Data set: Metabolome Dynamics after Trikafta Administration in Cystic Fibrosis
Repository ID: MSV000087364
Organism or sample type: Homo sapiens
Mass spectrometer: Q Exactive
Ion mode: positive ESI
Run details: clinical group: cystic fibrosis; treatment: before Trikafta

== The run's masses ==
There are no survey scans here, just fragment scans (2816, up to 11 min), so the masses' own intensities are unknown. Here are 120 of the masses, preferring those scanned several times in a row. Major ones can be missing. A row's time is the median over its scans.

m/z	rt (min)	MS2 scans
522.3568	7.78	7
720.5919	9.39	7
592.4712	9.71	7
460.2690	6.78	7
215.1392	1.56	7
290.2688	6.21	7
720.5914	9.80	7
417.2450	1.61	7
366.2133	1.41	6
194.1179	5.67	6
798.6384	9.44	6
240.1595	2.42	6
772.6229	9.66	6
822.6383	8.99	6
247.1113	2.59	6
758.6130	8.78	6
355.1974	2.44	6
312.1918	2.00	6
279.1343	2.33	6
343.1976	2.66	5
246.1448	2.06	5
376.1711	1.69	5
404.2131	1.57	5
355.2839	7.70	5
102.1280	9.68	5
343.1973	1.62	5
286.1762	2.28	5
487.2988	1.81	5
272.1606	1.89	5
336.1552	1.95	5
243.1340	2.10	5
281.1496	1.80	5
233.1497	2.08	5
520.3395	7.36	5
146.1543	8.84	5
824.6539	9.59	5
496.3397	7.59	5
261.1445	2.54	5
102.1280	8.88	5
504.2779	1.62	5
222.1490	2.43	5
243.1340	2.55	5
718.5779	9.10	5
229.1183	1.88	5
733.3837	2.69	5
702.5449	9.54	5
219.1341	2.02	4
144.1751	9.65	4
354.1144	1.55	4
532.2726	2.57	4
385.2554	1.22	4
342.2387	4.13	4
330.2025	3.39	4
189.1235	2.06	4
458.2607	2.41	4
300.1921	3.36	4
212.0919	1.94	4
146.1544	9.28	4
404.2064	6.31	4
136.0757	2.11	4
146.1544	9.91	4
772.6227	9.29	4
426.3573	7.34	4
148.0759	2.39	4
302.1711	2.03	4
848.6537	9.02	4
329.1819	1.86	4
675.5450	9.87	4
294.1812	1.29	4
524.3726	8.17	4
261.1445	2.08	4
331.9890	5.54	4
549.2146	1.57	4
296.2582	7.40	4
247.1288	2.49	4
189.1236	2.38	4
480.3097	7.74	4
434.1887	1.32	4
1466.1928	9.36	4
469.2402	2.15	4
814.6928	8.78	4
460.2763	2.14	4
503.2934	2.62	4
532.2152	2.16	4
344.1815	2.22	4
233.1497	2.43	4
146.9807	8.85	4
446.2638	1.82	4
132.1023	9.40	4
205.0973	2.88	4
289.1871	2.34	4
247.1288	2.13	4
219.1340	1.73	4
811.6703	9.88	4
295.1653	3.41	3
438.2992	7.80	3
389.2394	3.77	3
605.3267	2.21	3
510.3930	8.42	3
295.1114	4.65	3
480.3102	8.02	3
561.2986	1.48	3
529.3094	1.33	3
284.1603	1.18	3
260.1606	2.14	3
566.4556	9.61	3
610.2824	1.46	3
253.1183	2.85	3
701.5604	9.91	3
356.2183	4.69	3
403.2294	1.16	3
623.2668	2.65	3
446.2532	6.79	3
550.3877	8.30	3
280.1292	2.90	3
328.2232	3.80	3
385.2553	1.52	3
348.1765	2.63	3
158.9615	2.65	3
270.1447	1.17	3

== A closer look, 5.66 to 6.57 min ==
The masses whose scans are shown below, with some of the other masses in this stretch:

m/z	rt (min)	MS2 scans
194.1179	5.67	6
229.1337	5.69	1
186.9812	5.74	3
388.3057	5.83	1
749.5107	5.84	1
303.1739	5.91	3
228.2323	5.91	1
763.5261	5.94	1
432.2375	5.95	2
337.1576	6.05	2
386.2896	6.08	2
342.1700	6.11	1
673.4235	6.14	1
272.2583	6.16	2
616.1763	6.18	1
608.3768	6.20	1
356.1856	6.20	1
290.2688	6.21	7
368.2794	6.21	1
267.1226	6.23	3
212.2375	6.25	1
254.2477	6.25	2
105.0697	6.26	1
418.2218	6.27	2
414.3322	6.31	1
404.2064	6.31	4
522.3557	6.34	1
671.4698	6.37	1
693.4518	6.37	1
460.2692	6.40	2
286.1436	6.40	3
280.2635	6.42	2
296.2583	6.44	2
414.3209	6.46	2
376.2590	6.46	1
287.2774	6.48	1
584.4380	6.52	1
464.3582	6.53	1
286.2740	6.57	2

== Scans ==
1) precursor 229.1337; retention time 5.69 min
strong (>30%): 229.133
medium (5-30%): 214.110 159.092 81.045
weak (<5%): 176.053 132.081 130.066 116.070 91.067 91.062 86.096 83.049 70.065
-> Likely formula C14H16N2O ([M+H]+, ion C14H17N2O+).
Structure candidates for C14H16N2O [M+H]+, most likely first: 0.18 Aureusimine B, CC(C)c1ncc(Cc2ccccc2)[nH]c1=O | 0.82 none of these
Assigned peaks: 70.065 C4H8N+ (loss of C10H9NO) | 81.045 C4H5N2+ (loss of C10H12O) | 83.049 C5H7O+ (loss of C9H10N2) | 86.096 C5H12N+ (loss of C9H5NO) | 132.081 C9H10N+ (loss of C5H7NO) | 159.092 C10H11N2+ (loss of C4H6O) | 214.110 C13H14N2O+• | 229.133 precursor

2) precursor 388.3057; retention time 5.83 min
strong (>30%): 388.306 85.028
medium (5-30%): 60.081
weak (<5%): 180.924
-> Tentatively the lipid CAR 14:0;O (C21H42NO5, [M]+).
Assigned peaks: 60.081 C3H10N+ | 85.028 C4H5O2+ | 388.306 precursor

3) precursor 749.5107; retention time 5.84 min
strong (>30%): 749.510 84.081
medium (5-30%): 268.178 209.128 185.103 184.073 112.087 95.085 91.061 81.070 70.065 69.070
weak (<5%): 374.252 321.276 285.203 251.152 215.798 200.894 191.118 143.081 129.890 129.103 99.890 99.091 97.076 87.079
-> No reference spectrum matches. No formula scored well. Fragments with one fitting formula: 143.081 C6H11N2O2+, 129.103 C6H13N2O+, 99.091 C5H11N2+, 95.085 C7H11+, 84.081 C5H10N+, 81.070 C6H9+, 70.065 C4H8N+, 69.070 C5H9+.

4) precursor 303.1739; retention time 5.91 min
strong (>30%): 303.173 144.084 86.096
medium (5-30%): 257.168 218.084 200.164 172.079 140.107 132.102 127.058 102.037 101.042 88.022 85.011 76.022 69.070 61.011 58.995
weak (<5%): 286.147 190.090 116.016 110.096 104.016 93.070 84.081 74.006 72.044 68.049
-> Likely formula C14H26N2O3S ([M+H]+, ion C14H27N2O3S+). Likely class: Carboxylic acids and derivatives.
Assigned peaks: 58.995 C2H3S+ | 61.011 C2H5S+ | 68.049 C4H6N+ | 69.070 C5H9+ | 72.044 C3H6NO+ | 74.006 C2H4NS+ | 76.022 C2H6NS+ | 84.081 C5H10N+ | 85.011 C4H5S+ | 86.096 C5H12N+ | 88.022 C3H6NS+ | 93.070 C7H9+ | 101.042 C5H9S+ | 102.037 C4H8NS+ | 104.016 C3H6NOS+ (loss of C11H21NO2) | 110.096 C7H12N+ (loss of C7H15NO3S) | 116.016 C4H6NOS+ (loss of C10H21NO2) | 127.058 C7H11S+ (loss of C7H16N2O3) | 132.102 C6H14NO2+ (loss of C8H13NOS) | 140.107 C8H14NO+ (loss of C6H13NO2S) | 144.084 C7H14NS+ (loss of C7H13NO3) | 172.079 C8H14NOS+ (loss of C6H13NO2) | 190.090 C8H16NO2S+ (loss of C6H11NO) | 200.164 C11H22NO2+ (loss of C3H5NOS) | 218.084 C9H16NO3S+ (loss of C5H11N) | 257.168 C13H25N2OS+ (loss of CH2O2) | 286.147 C14H24NO3S+ (loss of NH3) | 303.173 precursor

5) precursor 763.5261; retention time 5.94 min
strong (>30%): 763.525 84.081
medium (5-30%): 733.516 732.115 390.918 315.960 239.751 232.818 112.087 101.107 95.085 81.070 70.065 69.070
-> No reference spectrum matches. No formula scored well. Mass differences fit CH2O to 733.516. Fragments with one fitting formula: 112.087 C5H10N3+, 101.107 C5H13N2+, 95.085 C7H11+, 84.081 C5H10N+, 81.070 C6H9+, 70.065 C4H8N+, 69.070 C5H9+.

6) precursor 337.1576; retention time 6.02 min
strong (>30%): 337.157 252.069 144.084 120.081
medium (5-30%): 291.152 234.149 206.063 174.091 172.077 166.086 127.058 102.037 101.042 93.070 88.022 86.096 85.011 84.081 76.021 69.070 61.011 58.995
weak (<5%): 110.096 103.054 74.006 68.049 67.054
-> Likely formula C17H24N2O3S ([M+H]+, ion C17H25N2O3S+). Likely class: Carboxylic acids and derivatives.
Structure candidates for C17H24N2O3S [M+H]+, most likely first: 0.15 CC(C)CC1NC(C(=O)NC(Cc2ccccc2)C(=O)O)CS1 (in silico) | 0.85 none of these
Assigned peaks: 58.995 C2H3S+ | 61.011 C2H5S+ | 67.054 C5H7+ | 68.049 C4H6N+ | 69.070 C5H9+ | 74.006 C2H4NS+ | 76.021 C2H6NS+ | 84.081 C5H10N+ | 85.011 C4H5S+ | 86.096 C5H12N+ | 88.022 C3H6NS+ | 93.070 C7H9+ | 101.042 C5H9S+ | 102.037 C4H8NS+ | 103.054 C8H7+ | 110.096 C7H12N+ | 120.081 C8H10N+ | 127.058 C7H11S+ | 144.084 C7H14NS+ (loss of C10H11NO3) | 166.086 C9H12NO2+ (loss of C8H13NOS) | 172.077 C11H10NO+ (loss of C6H15NO2S) | 174.091 C11H12NO+ (loss of C6H13NO2S) | 206.063 C11H12NOS+ (loss of C6H13NO2) | 234.149 C14H20NO2+ (loss of C3H5NOS) | 252.069 C12H14NO3S+ (loss of C5H11N) | 291.152 C16H23N2OS+ (loss of CH2O2) | 337.157 precursor

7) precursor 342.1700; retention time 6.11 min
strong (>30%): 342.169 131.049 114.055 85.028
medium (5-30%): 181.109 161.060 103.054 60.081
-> Ion formula probably C20H24NO4+.
Assigned peaks: 60.081 C3H10N+ | 85.028 C4H5O2+ | 103.054 C8H7+ | 114.055 C5H8NO2+ | 131.049 C9H7O+ | 161.060 C10H9O2+ (loss of C10H15NO2) | 181.109 C10H15NO2+• | 342.169 precursor

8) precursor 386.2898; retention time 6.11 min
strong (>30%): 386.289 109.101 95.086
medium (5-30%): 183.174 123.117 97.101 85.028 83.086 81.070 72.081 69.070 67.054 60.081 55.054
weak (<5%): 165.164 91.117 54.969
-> Composition C21H40NO5+; not identified further. Likely class: Fatty Acyls.
Assigned peaks: 55.054 C4H7+ | 60.081 C3H10N+ | 67.054 C5H7+ | 69.070 C5H9+ | 72.081 C4H10N+ | 81.070 C6H9+ | 83.086 C6H11+ | 85.028 C4H5O2+ | 95.086 C7H11+ | 97.101 C7H13+ | 109.101 C8H13+ | 123.117 C9H15+ | 165.164 C12H21+ | 183.174 C12H23O+ | 386.289 precursor

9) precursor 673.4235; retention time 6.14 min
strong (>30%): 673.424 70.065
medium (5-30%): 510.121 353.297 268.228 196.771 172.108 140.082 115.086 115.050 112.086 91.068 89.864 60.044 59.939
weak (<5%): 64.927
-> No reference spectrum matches. No formula scored well. Fragments with one fitting formula: 172.108 C7H14N3O2+, 115.086 C5H11N2O+, 115.050 C4H7N2O2+, 112.086 C5H10N3+, 70.065 C4H8N+, 60.044 C2H6NO+.

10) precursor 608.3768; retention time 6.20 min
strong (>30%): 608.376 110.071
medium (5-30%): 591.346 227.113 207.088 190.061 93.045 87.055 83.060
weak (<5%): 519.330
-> Likely formula C29H49N7O7 ([M+H]+, ion C29H50N7O7+). Likely class: Polypeptides.
Structure candidates for C29H49N7O7 [M+H]+, most likely first: 0.12 CCCCCCCCCCCCCC(=O)NCC(=O)NC(CC(N)=O)C(=O)NC(Cc1cnc[nH]1)C(=O)NC(C)C(=O)O (in silico) | 0.88 none of these
Assigned peaks: 83.060 C4H7N2+ | 87.055 C3H7N2O+ | 93.045 C5H5N2+ | 110.071 C5H8N3+ | 190.061 C9H8N3O2+ | 207.088 C9H11N4O2+ | 519.330 C26H43N6O5+ (loss of C3H7NO2) | 608.376 precursor

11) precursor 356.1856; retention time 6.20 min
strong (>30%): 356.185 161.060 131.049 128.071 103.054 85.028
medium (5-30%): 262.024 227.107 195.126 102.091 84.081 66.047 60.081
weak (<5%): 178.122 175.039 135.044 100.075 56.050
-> Composition C21H26NO4+; not identified further. Likely class: Benzodioxoles.
Assigned peaks: 56.050 C3H6N+ | 60.081 C3H10N+ | 84.081 C5H10N+ | 85.028 C4H5O2+ | 100.075 C5H10NO+ | 102.091 C5H12NO+ | 103.054 C8H7+ | 128.071 C6H10NO2+ | 131.049 C9H7O+ | 135.044 C8H7O2+ | 161.060 C10H9O2+ (loss of C11H17NO2) | 175.039 C10H7O3+ (loss of C11H19NO) | 178.122 C11H16NO+ (loss of C10H10O3) | 195.126 C11H17NO2+• | 227.107 C15H15O2+ (loss of C6H11NO2) | 356.185 precursor

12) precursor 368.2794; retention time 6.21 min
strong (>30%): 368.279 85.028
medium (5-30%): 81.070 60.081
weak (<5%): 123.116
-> Composition C21H38NO4+; not identified further. Likely class: Fatty Acyls.
Assigned peaks: 60.081 C3H10N+ | 81.070 C6H9+ | 85.028 C4H5O2+ | 123.116 C9H15+ | 368.279 precursor

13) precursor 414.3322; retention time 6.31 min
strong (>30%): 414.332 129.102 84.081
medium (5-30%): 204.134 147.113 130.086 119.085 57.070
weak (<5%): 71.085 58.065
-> Likely formula C22H43N3O4 ([M+H]+, ion C22H44N3O4+). Likely class: Carboxylic acids and derivatives.
Structure candidates for C22H43N3O4 [M+H]+, most likely first: 0.22 CCCCCCCCCCCCCC(=O)NCC(=O)NC(CCCCN)C(=O)O (in silico) | 0.78 none of these
Assigned peaks: 57.070 C4H9+ | 58.065 C3H8N+ | 71.085 C5H11+ | 84.081 C5H10N+ | 119.085 C9H11+ | 129.102 C6H13N2O+ | 130.086 C6H12NO2+ | 147.113 C6H15N2O2+ | 204.134 C8H18N3O3+ | 414.332 precursor

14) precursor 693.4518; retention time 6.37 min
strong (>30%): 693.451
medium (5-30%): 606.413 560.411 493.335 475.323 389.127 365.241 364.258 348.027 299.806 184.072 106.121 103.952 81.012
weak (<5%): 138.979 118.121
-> Likely formula C33H62N6O8 ([M+Na]+, ion C33H62N6NaO8+). Likely class: Polypeptides. Another ion of the same compound would help confirm this.
Assigned peaks: 560.411 C28H59NNaO8+ (loss of C5H3N5) | 693.451 precursor

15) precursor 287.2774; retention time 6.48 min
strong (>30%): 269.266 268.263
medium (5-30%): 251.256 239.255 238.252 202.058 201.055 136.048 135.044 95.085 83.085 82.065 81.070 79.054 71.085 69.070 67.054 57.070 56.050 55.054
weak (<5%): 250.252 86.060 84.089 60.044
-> Likely formula C17H35NO2 ([M+H]+, ion C17H36NO2+). What was isolated is the M+1 isotope of that ion.

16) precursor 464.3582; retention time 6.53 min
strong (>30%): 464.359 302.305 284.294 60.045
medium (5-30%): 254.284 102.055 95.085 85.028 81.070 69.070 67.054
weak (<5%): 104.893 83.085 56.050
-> Tentatively the lipid HexSPB 18:0;O2 (C24H49NO7, [M+H]+).
Assigned peaks: 56.050 C3H6N+ | 60.045 C2H6NO+ | 67.054 C5H7+ | 69.070 C5H9+ | 81.070 C6H9+ | 83.085 C6H11+ | 85.028 C4H5O2+ | 95.085 C7H11+ | 102.055 C4H8NO2+ | 254.284 C17H36N+ | 284.294 C18H38NO+ (loss of C6H12O6) | 302.305 C18H40NO2+ (loss of C6H10O5) | 464.359 precursor

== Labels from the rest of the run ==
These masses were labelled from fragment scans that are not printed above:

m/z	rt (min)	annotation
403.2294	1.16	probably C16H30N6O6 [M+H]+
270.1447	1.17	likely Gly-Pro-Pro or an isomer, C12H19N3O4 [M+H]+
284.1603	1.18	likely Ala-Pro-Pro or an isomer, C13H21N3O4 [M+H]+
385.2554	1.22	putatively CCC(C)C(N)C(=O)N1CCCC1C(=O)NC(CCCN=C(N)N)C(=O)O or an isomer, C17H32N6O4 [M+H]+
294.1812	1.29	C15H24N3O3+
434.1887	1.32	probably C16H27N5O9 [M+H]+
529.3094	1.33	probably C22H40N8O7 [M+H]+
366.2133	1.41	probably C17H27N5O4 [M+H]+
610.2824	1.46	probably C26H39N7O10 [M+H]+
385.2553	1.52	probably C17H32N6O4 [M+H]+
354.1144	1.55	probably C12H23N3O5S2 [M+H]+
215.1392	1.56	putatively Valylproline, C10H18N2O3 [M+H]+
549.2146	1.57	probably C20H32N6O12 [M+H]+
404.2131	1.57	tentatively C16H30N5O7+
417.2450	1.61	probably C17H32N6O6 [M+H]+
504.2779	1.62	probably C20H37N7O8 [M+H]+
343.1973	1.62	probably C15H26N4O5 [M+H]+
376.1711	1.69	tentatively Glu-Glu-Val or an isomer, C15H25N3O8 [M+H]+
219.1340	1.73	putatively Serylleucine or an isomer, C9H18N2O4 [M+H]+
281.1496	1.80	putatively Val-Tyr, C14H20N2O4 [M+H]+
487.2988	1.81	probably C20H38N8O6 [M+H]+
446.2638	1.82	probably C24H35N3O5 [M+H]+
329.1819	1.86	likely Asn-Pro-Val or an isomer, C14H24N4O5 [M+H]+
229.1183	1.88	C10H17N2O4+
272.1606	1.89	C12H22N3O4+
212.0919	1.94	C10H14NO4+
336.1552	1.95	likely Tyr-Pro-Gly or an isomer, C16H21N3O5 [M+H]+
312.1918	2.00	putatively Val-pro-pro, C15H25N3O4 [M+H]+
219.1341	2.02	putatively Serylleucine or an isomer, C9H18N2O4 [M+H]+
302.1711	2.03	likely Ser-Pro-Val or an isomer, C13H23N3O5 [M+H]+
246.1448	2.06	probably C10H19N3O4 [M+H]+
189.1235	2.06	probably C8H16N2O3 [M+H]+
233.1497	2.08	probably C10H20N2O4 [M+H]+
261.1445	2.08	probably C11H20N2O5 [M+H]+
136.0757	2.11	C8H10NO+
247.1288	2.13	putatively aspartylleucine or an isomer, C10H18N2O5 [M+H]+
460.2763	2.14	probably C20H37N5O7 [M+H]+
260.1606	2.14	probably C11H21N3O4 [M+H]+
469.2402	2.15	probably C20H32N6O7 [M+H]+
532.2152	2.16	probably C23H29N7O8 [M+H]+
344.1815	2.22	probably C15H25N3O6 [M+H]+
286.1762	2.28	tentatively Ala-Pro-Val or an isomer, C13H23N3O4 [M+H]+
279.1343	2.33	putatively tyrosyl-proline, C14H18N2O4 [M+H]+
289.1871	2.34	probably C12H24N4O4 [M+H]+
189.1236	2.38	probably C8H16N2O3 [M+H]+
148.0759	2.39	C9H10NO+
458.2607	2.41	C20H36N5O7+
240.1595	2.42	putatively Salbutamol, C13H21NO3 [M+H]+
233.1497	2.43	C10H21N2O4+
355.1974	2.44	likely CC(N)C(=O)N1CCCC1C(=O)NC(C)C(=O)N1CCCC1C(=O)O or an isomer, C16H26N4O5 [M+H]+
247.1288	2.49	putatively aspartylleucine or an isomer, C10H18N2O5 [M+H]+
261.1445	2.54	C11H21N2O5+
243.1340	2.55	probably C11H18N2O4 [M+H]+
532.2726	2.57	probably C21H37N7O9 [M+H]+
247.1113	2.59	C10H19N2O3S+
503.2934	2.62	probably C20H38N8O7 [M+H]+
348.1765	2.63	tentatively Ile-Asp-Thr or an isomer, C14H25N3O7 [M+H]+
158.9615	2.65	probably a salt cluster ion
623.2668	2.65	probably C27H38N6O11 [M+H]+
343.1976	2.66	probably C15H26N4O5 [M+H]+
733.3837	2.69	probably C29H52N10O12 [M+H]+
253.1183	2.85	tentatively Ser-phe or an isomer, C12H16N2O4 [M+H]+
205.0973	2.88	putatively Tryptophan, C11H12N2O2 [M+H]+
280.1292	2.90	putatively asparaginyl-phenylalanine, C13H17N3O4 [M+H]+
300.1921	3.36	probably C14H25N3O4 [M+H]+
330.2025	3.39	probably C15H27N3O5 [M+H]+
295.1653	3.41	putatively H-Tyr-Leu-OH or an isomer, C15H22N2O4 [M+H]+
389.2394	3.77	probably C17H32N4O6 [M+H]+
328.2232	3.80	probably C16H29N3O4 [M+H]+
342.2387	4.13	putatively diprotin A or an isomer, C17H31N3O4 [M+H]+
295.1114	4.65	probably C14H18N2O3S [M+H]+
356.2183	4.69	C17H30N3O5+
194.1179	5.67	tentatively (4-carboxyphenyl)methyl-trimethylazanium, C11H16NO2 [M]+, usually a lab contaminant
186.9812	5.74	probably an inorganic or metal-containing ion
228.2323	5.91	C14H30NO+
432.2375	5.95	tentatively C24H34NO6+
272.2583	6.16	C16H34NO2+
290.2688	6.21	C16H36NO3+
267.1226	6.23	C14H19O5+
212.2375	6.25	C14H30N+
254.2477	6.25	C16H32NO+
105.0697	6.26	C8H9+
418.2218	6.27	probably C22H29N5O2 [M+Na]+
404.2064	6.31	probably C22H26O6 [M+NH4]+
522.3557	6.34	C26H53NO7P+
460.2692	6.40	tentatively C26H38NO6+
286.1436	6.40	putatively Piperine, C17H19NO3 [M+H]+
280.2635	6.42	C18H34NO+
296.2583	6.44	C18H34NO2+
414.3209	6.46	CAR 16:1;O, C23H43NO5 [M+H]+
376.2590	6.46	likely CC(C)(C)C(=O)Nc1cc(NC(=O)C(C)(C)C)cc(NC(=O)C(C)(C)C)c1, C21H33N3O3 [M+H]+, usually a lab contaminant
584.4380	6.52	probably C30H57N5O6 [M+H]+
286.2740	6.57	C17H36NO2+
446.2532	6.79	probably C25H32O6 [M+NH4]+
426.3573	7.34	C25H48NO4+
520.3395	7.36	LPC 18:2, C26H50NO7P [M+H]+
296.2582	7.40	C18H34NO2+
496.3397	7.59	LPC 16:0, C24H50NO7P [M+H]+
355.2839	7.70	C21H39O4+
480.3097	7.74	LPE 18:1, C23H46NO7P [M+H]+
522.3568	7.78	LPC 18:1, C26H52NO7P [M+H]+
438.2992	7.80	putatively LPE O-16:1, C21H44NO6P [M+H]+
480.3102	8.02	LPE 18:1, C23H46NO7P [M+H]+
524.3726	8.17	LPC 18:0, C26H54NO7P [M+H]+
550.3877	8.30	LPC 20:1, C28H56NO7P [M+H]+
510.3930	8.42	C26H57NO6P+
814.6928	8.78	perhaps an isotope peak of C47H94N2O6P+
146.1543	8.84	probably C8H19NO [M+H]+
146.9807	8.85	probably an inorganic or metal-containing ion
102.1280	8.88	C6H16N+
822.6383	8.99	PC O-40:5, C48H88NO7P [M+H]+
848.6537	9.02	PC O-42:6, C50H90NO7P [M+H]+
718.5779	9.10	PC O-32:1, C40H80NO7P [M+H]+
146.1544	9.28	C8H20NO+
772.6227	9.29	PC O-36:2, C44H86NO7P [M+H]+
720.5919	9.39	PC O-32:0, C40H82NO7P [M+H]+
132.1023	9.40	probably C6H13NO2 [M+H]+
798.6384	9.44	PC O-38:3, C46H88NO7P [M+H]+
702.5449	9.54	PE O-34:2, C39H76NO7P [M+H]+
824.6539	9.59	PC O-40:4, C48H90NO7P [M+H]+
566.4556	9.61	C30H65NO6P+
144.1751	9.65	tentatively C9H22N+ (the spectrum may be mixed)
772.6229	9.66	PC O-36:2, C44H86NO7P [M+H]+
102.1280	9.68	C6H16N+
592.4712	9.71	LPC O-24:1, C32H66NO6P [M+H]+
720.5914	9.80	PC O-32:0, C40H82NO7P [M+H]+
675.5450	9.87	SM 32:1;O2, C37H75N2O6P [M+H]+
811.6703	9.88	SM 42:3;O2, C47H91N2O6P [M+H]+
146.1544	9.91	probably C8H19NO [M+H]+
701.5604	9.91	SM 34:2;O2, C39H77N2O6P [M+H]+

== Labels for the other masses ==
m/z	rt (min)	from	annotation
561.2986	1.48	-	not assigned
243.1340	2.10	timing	probably [M+H-NH3]+ of the molecule that gives 260.1606 (C11H21N3O4)
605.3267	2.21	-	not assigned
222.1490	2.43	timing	probably [M+H-H2O]+ of the molecule that gives 240.1595 (putatively Salbutamol)
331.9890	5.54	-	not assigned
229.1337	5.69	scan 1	probably C14H16N2O [M+H]+
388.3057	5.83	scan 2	tentatively CAR 14:0;O, C21H42NO5 [M]+
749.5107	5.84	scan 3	not assigned
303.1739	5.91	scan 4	probably C14H26N2O3S [M+H]+
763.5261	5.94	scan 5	not assigned
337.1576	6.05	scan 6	probably C17H24N2O3S [M+H]+
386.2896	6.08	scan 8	C21H40NO5+
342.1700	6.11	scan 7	tentatively C20H24NO4+
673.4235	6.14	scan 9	not assigned
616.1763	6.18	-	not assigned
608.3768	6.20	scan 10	probably C29H49N7O7 [M+H]+
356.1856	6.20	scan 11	C21H26NO4+
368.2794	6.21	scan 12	C21H38NO4+
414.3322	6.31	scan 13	probably C22H43N3O4 [M+H]+
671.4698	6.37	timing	probably [M+H]+ of the molecule that gives 693.4518 (C33H62N6O8)
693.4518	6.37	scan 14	probably C33H62N6O8 [M+Na]+
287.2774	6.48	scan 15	perhaps an isotope peak of C17H36NO2+
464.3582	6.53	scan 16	tentatively HexSPB 18:0;O2, C24H49NO7 [M+H]+
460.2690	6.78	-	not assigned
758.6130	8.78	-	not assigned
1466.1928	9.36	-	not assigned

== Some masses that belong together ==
- At 2.14 min, 2 masses probably come from one molecule, C11H21N3O4: 260.1606 [M+H]+ and 243.1340 [M+H-NH3]+.
- At 2.42 min, 2 masses probably come from one molecule, putatively Salbutamol (C13H21NO3): 240.1595 [M+H]+ and 222.1490 [M+H-H2O]+.
- At 6.37 min, 2 masses probably come from one molecule, C33H62N6O8: 693.4518 [M+Na]+ and 671.4698 [M+H]+.